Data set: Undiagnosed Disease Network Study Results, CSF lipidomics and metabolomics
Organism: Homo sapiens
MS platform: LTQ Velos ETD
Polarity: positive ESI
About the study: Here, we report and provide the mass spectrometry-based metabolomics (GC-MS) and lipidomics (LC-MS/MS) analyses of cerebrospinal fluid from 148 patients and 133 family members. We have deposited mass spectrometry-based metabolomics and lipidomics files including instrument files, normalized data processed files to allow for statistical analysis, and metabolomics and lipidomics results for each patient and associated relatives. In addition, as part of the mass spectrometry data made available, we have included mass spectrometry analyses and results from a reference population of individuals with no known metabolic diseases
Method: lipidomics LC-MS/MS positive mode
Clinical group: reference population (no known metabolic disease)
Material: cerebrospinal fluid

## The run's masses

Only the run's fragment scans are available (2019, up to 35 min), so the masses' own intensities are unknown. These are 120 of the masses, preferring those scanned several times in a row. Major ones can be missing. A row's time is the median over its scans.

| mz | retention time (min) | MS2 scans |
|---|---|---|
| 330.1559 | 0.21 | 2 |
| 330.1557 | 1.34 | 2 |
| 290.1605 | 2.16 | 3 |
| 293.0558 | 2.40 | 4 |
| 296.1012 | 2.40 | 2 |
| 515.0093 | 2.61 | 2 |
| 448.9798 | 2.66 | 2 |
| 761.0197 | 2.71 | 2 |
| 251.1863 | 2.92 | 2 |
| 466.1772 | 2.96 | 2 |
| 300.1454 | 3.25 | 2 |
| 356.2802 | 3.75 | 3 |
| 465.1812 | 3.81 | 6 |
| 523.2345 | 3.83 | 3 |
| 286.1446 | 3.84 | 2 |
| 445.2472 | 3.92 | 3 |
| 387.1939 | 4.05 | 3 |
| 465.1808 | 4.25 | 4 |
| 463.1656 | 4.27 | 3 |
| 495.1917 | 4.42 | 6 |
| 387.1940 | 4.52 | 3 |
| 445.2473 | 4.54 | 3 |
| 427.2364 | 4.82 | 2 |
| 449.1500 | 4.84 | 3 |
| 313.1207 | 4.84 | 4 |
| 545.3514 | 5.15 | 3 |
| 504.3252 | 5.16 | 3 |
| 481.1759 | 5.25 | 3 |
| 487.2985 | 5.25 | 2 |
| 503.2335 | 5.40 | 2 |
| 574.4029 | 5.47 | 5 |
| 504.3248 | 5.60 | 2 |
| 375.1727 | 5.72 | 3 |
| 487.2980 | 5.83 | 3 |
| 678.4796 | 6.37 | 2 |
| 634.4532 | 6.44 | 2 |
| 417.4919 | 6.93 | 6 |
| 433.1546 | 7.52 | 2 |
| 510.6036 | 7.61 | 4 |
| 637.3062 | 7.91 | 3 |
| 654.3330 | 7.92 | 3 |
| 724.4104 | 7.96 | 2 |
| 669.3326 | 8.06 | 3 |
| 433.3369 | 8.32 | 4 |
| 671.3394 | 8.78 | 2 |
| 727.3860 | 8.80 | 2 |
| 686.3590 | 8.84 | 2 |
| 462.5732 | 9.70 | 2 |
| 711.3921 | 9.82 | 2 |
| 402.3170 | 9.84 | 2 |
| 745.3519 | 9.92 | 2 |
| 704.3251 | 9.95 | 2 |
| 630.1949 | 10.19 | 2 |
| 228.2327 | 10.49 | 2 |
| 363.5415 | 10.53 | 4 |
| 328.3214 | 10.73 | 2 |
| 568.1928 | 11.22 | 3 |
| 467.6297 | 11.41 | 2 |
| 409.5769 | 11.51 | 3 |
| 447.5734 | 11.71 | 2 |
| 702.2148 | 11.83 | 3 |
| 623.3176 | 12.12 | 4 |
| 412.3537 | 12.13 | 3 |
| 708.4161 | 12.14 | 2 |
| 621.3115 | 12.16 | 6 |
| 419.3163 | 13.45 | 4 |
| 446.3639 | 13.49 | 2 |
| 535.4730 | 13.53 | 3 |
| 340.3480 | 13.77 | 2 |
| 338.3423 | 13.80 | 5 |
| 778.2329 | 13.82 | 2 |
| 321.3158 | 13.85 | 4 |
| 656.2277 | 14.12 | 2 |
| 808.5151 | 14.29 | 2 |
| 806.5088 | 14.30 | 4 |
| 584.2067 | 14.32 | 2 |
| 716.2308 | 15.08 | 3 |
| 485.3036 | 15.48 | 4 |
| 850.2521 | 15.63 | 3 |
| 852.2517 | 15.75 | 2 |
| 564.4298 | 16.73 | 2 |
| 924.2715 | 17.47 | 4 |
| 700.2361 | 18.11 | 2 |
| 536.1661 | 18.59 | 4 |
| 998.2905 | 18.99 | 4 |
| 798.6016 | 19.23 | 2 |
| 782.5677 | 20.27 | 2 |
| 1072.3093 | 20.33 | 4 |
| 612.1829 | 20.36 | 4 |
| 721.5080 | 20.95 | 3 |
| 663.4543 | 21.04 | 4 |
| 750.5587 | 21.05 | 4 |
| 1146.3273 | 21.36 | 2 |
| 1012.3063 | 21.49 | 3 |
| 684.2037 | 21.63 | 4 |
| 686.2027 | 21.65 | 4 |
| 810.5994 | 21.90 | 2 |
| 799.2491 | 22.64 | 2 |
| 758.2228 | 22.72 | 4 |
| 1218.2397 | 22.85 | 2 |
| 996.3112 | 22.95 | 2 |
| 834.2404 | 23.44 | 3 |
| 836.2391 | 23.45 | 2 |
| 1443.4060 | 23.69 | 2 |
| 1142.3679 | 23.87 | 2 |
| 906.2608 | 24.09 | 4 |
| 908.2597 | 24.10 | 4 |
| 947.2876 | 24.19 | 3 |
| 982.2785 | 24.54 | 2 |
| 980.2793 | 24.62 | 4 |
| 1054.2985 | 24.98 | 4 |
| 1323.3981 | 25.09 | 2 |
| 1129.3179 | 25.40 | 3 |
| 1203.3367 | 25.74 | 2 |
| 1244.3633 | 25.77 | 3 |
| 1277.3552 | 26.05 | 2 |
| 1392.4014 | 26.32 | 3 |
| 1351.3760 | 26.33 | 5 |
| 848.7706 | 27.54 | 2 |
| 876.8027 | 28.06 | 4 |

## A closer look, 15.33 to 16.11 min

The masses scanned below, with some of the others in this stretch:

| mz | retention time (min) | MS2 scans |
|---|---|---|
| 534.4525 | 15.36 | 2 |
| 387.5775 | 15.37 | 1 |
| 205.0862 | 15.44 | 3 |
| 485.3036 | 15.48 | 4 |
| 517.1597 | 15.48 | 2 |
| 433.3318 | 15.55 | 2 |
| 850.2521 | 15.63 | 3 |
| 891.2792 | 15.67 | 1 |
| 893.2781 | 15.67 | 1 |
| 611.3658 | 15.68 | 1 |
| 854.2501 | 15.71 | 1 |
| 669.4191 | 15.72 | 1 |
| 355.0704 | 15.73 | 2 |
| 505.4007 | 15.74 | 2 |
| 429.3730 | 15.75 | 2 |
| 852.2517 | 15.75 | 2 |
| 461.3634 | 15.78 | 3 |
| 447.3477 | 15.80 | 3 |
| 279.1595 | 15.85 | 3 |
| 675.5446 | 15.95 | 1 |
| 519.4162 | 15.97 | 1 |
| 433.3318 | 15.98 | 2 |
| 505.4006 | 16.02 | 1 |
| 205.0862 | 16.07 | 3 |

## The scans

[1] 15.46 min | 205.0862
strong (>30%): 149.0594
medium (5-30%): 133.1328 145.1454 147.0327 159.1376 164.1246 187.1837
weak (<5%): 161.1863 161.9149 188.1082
Tentative composition C12H13O3+. Confidence 0.79.

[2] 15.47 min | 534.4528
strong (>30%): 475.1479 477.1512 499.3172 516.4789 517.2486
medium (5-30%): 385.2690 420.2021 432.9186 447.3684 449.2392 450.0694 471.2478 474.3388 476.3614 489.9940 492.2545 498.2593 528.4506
Tentative composition C33H60NO4+. A better scan would help confirm this. Some main peaks are unassigned, so the spectrum may be mixed.

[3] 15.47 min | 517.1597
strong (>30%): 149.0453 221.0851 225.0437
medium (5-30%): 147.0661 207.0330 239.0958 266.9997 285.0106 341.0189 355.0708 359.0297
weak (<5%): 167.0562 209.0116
Likely siloxane background ion. Confidence 0.95.

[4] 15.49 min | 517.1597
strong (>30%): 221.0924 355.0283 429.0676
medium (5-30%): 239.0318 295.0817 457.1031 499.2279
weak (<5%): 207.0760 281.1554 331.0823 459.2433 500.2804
Likely siloxane background ion. A better scan would help confirm this. Confidence 0.93.

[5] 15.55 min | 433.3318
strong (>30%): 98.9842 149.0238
Likely formula C27H44O4 ([M+H]+, ion C27H45O4+). Confidence 0.75. Likely class: Benzene and substituted derivatives.
Possible structures for C27H44O4 [M+H]+ (probability): 2-O-decyl 1-O-nonyl benzene-1,2-dicarboxylate, CCCCCCCCCCOC(=O)c1ccccc1C(=O)OCCCCCCCCC, p=0.17; CC(C)CCCCCCCOC(=O)c1ccccc1C(=O)OCCCCCCC(C)C, p=0.03; none of these, p=0.80

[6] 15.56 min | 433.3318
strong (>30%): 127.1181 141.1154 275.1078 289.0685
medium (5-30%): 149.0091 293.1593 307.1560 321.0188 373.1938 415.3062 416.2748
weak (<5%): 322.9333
Tentative composition C27H45O4+. A better scan would help confirm this. Some main peaks are unassigned, so the spectrum may be mixed.

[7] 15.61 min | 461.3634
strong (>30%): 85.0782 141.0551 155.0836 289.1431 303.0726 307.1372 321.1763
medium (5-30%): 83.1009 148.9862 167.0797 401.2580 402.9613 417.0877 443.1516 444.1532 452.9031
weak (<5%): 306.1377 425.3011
Tentative composition C29H49O4+. Some main peaks are unassigned, so the spectrum may be mixed.

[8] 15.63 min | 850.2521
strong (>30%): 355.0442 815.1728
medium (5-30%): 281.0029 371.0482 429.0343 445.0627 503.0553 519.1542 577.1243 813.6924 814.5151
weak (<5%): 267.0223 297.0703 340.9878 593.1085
Likely siloxane background ion. A better scan would help confirm this. Confidence 0.93.

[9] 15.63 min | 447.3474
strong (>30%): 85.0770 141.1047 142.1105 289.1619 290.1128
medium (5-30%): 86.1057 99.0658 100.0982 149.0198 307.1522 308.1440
Tentative composition C28H47O4+. A better scan would help confirm this. Some main peaks are unassigned, so the spectrum may be mixed.

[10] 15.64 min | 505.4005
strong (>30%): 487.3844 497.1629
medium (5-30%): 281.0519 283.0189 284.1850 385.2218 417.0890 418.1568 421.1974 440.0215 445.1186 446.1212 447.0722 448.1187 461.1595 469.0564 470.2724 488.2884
Tentative composition C30H53N2O4+. A better scan would help confirm this. Some main peaks are unassigned, so the spectrum may be mixed.

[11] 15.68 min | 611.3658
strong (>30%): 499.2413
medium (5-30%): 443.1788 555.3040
Tentative composition C40H52O3P+. Confidence 0.66. Likely class: Benzene and substituted derivatives.
Possible structures for C40H51O3P [M+H]+ (probability): CC(C)(C)c1ccc(OP(Oc2ccc(-c3ccccc3)cc2)Oc2ccc(C(C)(C)C)cc2C(C)(C)C)c(C(C)(C)C)c1 (in silico), p=0.10; none of these, p=0.90

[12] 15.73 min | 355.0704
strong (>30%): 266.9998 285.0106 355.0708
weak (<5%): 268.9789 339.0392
Likely siloxane background ion. Confidence 0.95.

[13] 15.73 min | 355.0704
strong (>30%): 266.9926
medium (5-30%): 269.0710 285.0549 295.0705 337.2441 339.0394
Likely siloxane background ion. A better scan would help confirm this. Confidence 0.93.

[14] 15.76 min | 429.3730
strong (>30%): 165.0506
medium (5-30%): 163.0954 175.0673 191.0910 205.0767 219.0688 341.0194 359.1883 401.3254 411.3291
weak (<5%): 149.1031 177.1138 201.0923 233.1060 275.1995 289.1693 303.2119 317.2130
Composition C29H49O2+; not identified further. A better scan would help confirm this. Some main peaks are unassigned, so the spectrum may be mixed.

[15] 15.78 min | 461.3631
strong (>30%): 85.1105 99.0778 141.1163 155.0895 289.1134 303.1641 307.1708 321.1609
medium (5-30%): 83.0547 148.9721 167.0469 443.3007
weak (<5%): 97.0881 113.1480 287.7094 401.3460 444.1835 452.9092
Tentative composition C29H49O4+. A better scan would help confirm this. Some main peaks are unassigned, so the spectrum may be mixed.

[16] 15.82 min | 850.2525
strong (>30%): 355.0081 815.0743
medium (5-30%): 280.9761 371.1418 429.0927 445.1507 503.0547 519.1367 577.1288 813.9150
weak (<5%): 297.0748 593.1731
Likely siloxane background ion. A better scan would help confirm this. Confidence 0.93.

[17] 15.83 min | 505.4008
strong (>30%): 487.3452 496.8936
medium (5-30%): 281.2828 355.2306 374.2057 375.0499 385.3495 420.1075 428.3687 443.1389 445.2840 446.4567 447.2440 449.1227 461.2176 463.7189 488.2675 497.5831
Tentative composition C30H53N2O4+. A better scan would help confirm this. Some main peaks are unassigned, so the spectrum may be mixed.

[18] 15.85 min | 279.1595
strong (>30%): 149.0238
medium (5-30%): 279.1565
Likely formula C16H22O4 ([M+H]+, ion C16H23O4+). Confidence 0.78.
Possible structures for C16H22O4 [M+H]+ (probability): Dibutyl phthalate, CCCCOC(=O)c1ccccc1C(=O)OCCCC, p=0.30; Diisobutyl phthalate, CC(C)COC(=O)c1ccccc1C(=O)OCC(C)C, p=0.07; Octyl hydrogen phthalate, CCCCCCCCOC(=O)c1ccccc1C(=O)O, p=0.06; none of these, p=0.57

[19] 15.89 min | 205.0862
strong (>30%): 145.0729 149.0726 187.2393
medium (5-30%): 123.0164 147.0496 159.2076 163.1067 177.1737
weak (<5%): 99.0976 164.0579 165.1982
Tentative composition C12H13O3+. A better scan would help confirm this. Some main peaks are unassigned, so the spectrum may be mixed.

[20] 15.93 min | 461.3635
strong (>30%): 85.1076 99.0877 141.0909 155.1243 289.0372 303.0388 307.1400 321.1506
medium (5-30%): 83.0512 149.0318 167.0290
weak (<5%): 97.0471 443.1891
Tentative composition C29H49O4+. A better scan would help confirm this. Some main peaks are unassigned, so the spectrum may be mixed.

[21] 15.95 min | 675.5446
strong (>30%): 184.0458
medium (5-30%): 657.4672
Composition C37H76N2O6P+; not identified further. A better scan would help confirm this. Some main peaks are unassigned, so the spectrum may be mixed.

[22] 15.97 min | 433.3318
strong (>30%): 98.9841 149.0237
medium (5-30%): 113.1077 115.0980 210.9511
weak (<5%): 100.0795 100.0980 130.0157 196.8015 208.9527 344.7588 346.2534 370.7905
Tentative composition C27H45O4+. Confidence 0.58.
Possible structures for C27H44O4 [M+H]+ (probability): 2-O-decyl 1-O-nonyl benzene-1,2-dicarboxylate, CCCCCCCCCCOC(=O)c1ccccc1C(=O)OCCCCCCCCC, p=0.16; none of these, p=0.84

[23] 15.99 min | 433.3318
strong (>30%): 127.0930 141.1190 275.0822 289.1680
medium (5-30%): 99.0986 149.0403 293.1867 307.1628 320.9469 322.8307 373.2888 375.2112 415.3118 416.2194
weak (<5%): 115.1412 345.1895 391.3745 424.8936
Tentative composition C27H45O4+. A better scan would help confirm this. Some main peaks are unassigned, so the spectrum may be mixed.

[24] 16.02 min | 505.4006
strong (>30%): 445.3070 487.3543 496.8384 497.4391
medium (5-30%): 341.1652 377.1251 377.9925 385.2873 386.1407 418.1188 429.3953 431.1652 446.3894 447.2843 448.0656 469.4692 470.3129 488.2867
Tentative composition C30H53N2O4+. A better scan would help confirm this. Some main peaks are unassigned, so the spectrum may be mixed.

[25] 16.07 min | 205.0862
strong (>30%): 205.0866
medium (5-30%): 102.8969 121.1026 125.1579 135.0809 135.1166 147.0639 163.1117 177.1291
Tentative composition C12H13O3+. A better scan would help confirm this.

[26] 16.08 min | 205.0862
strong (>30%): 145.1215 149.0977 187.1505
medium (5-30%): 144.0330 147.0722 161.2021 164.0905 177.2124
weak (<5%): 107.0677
Tentative composition C12H13O3+. A better scan would help confirm this. Some main peaks are unassigned, so the spectrum may be mixed.

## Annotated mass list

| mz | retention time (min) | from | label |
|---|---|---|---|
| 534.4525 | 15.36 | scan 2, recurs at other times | tentatively C33H60NO4+ (the spectrum may be mixed) (perhaps background, or a peak's tail) |
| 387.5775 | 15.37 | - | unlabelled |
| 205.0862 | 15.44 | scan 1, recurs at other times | tentatively C12H13O3+ (perhaps background, or a peak's tail) |
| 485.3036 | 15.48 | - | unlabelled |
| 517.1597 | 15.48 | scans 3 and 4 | probably a siloxane background ion |
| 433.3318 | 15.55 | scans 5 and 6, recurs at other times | probably C27H44O4 [M+H]+ (perhaps background, or a peak's tail) |
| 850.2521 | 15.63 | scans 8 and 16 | probably a siloxane background ion |
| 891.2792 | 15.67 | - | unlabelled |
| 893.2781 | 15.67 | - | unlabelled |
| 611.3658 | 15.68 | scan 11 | tentatively C40H52O3P+ |
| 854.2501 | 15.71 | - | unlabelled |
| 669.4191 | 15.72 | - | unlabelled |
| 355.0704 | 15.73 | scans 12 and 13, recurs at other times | probably a siloxane background ion (perhaps background, or a peak's tail) |
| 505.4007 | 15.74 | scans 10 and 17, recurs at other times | tentatively C30H53N2O4+ (the spectrum may be mixed) (perhaps background, or a peak's tail) |
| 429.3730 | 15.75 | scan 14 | probably C29H49O2+ (the spectrum may be mixed) |
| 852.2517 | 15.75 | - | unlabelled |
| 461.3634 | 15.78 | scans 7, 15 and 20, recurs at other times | tentatively C29H49O4+ (the spectrum may be mixed) (perhaps background, or a peak's tail) |
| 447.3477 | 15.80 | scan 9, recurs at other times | tentatively C28H47O4+ (the spectrum may be mixed) (perhaps background, or a peak's tail) |
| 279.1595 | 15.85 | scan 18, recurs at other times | probably C16H22O4 [M+H]+ (perhaps background, or a peak's tail) |
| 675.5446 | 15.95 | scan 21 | probably C37H76N2O6P+ (the spectrum may be mixed) |
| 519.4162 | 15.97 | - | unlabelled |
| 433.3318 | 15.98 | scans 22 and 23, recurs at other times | tentatively C27H45O4+ (perhaps background, or a peak's tail) |
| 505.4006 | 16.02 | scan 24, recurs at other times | tentatively C30H53N2O4+ (the spectrum may be mixed) (perhaps background, or a peak's tail) |
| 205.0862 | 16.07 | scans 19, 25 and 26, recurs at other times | tentatively C12H13O3+ (the spectrum may be mixed) (perhaps background, or a peak's tail) |